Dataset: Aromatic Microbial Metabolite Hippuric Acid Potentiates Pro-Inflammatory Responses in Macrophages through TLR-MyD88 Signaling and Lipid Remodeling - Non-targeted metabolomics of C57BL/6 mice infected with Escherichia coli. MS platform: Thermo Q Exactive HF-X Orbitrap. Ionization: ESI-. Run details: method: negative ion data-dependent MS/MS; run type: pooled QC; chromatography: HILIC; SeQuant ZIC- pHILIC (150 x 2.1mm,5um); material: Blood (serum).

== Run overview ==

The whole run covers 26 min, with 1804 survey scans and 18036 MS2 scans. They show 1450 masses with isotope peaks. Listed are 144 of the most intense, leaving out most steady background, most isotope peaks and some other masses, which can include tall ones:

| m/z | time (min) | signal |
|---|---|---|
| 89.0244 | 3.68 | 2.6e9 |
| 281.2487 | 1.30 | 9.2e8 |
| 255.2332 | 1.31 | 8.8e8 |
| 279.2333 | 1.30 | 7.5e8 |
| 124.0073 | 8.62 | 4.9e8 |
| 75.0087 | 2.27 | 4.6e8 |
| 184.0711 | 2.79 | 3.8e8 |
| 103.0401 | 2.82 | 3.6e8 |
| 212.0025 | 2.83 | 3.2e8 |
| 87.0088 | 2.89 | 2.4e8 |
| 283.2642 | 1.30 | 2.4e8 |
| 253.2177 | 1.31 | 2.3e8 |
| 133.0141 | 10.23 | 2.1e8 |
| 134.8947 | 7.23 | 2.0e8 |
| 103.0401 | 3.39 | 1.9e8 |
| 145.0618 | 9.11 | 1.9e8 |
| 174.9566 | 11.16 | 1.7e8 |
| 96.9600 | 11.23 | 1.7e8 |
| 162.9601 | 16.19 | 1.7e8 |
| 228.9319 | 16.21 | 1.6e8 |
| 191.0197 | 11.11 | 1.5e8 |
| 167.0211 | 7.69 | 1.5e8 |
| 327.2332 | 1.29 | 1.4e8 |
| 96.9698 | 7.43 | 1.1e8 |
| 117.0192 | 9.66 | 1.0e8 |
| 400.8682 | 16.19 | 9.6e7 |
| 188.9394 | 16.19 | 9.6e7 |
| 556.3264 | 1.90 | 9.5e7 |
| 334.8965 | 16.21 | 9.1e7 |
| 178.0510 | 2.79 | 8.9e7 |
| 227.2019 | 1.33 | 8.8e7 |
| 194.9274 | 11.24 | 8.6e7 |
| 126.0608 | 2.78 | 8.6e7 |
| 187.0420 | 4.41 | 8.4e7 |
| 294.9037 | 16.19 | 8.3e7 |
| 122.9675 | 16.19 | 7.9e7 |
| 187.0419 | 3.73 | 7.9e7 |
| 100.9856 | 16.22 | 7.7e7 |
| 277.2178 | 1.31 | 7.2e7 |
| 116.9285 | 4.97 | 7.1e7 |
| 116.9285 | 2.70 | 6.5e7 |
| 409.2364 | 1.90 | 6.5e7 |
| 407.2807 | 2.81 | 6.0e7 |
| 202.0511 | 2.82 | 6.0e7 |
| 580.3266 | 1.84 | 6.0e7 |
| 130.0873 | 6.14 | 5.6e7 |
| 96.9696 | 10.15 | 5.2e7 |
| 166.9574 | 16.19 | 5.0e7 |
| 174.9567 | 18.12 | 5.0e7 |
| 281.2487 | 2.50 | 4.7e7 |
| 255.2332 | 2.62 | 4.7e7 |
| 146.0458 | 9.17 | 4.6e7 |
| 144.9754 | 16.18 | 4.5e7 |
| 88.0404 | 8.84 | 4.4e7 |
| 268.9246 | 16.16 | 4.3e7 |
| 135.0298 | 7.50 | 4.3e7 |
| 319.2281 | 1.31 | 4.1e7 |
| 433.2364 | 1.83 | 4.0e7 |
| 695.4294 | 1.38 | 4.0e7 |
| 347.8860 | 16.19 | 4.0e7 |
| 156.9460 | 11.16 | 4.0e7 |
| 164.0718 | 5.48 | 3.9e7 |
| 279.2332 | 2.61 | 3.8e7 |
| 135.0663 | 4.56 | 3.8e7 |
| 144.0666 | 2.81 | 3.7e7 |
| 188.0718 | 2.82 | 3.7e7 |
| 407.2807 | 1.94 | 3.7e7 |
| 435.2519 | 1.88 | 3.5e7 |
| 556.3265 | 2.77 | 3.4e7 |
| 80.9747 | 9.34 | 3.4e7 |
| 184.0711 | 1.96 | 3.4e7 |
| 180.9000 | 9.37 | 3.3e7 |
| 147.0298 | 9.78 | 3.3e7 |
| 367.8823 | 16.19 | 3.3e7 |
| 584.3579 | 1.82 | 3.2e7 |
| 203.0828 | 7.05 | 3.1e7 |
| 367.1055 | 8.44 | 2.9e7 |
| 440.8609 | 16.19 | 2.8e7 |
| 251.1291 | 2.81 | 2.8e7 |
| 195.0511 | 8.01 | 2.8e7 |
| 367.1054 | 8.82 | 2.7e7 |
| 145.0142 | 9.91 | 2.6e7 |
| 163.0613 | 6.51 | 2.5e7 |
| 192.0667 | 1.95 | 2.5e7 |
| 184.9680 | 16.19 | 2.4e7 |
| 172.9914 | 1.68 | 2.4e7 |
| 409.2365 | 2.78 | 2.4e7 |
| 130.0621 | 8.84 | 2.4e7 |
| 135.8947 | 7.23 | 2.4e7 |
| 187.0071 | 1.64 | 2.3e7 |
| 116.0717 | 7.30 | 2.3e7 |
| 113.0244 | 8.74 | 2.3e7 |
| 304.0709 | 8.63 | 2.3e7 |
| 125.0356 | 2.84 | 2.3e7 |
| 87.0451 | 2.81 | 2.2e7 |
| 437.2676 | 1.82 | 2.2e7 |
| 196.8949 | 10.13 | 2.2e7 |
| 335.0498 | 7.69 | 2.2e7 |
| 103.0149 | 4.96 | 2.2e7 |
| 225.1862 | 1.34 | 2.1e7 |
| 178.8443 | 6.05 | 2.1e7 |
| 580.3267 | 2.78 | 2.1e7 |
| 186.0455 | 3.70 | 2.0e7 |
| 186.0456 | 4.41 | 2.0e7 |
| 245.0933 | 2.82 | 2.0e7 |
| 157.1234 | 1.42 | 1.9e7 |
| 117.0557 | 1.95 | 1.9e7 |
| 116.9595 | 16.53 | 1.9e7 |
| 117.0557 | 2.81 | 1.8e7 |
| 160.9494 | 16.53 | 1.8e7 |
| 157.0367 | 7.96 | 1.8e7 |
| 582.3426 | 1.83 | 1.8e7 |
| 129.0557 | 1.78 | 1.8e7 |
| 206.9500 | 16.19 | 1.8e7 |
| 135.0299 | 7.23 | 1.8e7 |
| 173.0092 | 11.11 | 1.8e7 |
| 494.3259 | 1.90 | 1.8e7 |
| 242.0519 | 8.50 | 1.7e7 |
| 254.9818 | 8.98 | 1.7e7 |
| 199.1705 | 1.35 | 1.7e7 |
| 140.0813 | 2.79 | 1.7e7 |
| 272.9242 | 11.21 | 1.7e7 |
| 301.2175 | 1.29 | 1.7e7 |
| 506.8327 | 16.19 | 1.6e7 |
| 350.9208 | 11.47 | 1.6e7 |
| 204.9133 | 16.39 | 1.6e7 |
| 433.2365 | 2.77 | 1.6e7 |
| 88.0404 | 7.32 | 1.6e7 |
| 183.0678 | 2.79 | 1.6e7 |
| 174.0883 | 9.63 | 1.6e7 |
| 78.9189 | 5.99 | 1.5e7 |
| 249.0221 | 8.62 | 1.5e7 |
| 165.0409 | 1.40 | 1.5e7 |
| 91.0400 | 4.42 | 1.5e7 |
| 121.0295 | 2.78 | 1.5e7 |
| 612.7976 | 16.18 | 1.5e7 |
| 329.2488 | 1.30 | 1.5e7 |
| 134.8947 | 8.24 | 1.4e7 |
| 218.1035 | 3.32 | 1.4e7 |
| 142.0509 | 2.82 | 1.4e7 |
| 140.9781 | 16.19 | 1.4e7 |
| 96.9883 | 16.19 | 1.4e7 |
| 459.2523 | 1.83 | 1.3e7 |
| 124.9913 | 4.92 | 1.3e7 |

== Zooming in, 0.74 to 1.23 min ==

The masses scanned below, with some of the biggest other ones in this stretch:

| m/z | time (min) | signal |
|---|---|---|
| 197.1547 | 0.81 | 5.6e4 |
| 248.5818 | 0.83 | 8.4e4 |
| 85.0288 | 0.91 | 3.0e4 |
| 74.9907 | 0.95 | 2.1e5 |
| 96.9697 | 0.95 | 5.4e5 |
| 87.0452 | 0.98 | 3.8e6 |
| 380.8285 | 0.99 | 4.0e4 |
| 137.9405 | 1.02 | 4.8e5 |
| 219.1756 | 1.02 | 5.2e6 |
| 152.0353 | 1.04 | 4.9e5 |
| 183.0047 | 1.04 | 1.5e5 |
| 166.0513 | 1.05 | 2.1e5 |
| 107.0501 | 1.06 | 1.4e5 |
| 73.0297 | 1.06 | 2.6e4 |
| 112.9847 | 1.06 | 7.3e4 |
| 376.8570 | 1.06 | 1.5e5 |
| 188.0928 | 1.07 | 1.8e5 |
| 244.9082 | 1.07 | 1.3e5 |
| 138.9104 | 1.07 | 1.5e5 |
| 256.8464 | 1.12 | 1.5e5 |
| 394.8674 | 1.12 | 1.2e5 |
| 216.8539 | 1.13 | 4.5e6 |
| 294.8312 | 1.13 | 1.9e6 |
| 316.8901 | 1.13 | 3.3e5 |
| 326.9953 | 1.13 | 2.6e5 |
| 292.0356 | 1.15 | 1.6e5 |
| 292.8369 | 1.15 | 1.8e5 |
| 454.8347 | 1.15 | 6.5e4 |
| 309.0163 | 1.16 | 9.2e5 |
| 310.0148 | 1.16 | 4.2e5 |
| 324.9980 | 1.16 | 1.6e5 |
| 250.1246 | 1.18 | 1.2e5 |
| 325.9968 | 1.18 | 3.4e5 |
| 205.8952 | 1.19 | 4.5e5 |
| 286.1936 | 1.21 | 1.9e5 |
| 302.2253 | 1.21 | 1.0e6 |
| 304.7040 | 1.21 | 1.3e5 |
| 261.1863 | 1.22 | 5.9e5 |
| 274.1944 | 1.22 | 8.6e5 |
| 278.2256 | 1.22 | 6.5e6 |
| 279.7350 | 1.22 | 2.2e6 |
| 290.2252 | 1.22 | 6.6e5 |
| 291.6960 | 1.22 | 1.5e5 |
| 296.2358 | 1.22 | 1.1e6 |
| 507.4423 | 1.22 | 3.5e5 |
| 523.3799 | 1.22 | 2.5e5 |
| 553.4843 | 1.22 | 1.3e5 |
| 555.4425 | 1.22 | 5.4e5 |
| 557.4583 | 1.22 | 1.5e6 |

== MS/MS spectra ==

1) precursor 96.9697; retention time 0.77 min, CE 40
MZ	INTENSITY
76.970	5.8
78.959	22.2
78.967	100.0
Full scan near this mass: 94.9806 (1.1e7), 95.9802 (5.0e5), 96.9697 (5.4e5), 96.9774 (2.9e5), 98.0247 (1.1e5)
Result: Reads as inorganic or metal-containing ion.

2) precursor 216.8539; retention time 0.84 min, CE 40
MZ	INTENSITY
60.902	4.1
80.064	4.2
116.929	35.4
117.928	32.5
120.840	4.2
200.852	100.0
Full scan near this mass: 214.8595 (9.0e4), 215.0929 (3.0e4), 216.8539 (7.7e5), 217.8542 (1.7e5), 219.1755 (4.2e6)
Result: Reads as inorganic or metal-containing ion.

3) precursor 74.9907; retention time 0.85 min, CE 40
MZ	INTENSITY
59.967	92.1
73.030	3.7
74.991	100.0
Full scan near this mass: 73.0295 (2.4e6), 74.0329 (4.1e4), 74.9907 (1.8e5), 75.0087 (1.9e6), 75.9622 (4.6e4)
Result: Reads as inorganic or metal-containing ion. The spectrum may be mixed.

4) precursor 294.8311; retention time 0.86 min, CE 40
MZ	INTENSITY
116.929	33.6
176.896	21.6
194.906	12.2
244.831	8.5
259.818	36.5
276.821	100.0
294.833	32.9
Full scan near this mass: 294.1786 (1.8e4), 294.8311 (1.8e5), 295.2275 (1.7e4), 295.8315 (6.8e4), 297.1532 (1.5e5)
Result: Reads as inorganic or metal-containing ion.

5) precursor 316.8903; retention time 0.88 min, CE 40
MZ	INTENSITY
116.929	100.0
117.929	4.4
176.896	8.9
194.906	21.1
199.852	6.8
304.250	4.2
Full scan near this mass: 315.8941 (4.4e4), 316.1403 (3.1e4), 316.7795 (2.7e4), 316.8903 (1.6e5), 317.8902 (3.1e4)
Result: Reads as inorganic or metal-containing ion.

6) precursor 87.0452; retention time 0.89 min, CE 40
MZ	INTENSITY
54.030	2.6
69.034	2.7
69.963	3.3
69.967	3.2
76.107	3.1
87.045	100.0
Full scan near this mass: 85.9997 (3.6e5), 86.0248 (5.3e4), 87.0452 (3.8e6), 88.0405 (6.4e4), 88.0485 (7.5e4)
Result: Tentative composition C4H7O2-.

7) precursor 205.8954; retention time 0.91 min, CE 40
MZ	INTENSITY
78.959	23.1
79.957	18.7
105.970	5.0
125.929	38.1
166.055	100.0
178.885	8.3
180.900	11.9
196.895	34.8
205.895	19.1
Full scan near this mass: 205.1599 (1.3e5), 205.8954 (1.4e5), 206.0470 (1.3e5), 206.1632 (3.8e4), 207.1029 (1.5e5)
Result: Reads as inorganic or metal-containing ion. The spectrum may be mixed.

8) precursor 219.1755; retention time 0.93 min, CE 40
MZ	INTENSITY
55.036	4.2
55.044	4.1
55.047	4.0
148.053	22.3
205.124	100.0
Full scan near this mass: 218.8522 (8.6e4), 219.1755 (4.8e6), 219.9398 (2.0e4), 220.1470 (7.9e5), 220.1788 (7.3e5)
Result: Tentative composition C15H23O-. Much of the strong signal is not assigned to this ion.

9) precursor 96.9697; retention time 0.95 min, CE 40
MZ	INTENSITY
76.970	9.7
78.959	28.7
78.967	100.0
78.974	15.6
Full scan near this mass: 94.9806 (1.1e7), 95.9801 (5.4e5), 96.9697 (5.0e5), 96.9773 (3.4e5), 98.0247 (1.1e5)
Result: Reads as inorganic or metal-containing ion.

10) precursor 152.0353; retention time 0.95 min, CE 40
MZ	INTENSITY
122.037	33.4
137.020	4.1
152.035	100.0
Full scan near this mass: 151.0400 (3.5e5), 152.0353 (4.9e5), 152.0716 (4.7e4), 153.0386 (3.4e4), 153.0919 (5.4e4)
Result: Ion C7H6NO3-, likely [M-H]- of C7H7NO3; structure open.

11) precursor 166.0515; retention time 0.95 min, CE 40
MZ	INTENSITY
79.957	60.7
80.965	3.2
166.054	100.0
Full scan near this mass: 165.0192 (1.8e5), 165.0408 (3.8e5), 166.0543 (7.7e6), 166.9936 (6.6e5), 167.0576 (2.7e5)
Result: Ion C5H12NO3S-, likely [M-H]- of C5H13NO3S; structure open.
Possible structures for C5H13NO3S [M-H]- (probability):
5-aminopentane-1-sulfonic acid, NCCCCCS(=O)(=O)O 0.04
2-(propylamino)ethanesulfonic acid, CCCNCCS(=O)(=O)O 0.04
2-methyl-1-(methylamino)propane-1-sulfonic acid, CNC(C(C)C)S(=O)(=O)O 0.04
3-amino-2-methylbutane-2-sulfonic acid, CC(N)C(C)(C)S(=O)(=O)O 0.04
not listed 0.84
Fragment ions:
80.965 = HO3S-
166.054 = C5H12NO3S- precursor

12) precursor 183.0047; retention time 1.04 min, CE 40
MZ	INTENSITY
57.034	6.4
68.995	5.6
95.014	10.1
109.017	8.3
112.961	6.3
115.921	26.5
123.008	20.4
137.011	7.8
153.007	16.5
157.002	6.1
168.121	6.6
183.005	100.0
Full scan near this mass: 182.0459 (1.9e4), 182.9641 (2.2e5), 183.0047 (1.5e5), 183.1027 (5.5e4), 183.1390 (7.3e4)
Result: Composition C6H3N2O5-; not identified further. The spectrum may be mixed.

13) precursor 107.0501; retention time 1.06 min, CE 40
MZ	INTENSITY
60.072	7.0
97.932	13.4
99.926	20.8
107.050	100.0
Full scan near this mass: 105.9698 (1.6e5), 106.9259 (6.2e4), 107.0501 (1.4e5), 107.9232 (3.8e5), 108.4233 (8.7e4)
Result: Composition C7H7O-; not identified further. May be an in-source fragment.

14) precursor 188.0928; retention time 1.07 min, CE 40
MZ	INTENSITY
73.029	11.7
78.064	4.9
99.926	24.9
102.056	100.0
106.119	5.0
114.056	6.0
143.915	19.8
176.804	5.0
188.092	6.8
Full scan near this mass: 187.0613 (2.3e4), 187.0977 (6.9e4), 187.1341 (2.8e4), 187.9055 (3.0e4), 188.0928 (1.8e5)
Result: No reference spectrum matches. Ranked ion formulas (unconfirmed): C8H14NO4- 0.68. Top candidate: [M-H]- of C8H15NO4. If C8H14NO4-: fragments: 114.056 C5H8NO2-, 102.056 C4H8NO2-, 73.029 C3H5O2-.

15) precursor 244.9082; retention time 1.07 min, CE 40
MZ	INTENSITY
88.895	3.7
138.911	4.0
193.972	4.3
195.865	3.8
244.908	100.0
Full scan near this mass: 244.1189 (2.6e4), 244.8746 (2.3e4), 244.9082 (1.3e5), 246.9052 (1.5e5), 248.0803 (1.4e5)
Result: Tentative composition C8Cl3N2O-.

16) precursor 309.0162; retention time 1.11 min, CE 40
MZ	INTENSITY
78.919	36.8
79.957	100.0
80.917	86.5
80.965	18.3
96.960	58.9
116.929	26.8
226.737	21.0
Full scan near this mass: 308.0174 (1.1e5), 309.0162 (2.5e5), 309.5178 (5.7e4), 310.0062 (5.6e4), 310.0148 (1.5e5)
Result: Reads as inorganic or metal-containing ion.

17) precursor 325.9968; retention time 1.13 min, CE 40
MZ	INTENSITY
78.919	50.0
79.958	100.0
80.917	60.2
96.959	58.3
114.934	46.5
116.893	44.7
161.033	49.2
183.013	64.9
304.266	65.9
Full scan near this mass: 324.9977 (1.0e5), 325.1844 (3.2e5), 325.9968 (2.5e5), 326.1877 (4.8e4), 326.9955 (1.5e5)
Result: Reads as inorganic or metal-containing ion.

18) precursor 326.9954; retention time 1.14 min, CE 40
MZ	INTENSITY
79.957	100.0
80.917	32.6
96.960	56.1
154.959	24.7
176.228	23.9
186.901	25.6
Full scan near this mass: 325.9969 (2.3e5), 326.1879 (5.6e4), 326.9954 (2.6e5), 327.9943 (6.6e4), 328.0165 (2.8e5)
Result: Reads as inorganic or metal-containing ion.

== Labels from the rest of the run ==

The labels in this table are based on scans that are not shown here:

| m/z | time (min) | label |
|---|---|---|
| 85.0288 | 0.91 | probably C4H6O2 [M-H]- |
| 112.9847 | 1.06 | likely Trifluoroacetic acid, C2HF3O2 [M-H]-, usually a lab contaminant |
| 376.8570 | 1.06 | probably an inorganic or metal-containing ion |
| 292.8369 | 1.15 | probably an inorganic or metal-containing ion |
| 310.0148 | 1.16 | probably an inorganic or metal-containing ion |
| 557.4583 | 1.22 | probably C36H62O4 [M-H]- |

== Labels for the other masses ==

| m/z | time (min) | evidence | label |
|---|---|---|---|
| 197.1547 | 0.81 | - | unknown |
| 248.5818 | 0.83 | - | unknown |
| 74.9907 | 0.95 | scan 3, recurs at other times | probably an inorganic or metal-containing ion (perhaps background, or a peak's tail) |
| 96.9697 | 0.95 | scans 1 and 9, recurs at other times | probably an inorganic or metal-containing ion (perhaps background, or a peak's tail) |
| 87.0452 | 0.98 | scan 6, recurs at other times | tentatively C4H7O2- (perhaps background, or a peak's tail) |
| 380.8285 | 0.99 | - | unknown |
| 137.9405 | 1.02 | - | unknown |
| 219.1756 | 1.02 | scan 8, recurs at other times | tentatively C15H23O- (the spectrum may be mixed) (perhaps background, or a peak's tail) |
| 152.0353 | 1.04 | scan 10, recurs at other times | probably C7H7NO3 [M-H]- (perhaps background, or a peak's tail) |
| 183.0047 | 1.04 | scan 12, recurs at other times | probably C6H3N2O5- (the spectrum may be mixed) (perhaps background, or a peak's tail) |
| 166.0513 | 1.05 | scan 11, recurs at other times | probably C5H13NO3S [M-H]- (perhaps background, or a peak's tail) |
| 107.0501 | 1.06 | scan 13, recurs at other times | probably C7H7O- (perhaps background, or a peak's tail) |
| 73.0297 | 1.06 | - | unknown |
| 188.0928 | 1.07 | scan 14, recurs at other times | unknown (perhaps background, or a peak's tail) |
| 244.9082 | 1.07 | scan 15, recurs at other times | tentatively C8Cl3N2O- (perhaps background, or a peak's tail) |
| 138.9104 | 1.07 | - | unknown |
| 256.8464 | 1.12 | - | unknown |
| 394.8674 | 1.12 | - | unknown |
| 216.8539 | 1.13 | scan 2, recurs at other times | probably an inorganic or metal-containing ion (perhaps background, or a peak's tail) |
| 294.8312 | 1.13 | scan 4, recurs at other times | probably an inorganic or metal-containing ion (perhaps background, or a peak's tail) |
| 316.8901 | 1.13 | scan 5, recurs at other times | probably an inorganic or metal-containing ion (perhaps background, or a peak's tail) |
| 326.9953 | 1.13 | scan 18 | probably an inorganic or metal-containing ion |
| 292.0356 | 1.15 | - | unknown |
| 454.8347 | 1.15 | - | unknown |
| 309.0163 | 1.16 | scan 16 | probably an inorganic or metal-containing ion |
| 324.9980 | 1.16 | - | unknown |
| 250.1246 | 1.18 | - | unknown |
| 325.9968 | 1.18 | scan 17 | probably an inorganic or metal-containing ion |
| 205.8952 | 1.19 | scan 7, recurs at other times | probably an inorganic or metal-containing ion (perhaps background, or a peak's tail) |
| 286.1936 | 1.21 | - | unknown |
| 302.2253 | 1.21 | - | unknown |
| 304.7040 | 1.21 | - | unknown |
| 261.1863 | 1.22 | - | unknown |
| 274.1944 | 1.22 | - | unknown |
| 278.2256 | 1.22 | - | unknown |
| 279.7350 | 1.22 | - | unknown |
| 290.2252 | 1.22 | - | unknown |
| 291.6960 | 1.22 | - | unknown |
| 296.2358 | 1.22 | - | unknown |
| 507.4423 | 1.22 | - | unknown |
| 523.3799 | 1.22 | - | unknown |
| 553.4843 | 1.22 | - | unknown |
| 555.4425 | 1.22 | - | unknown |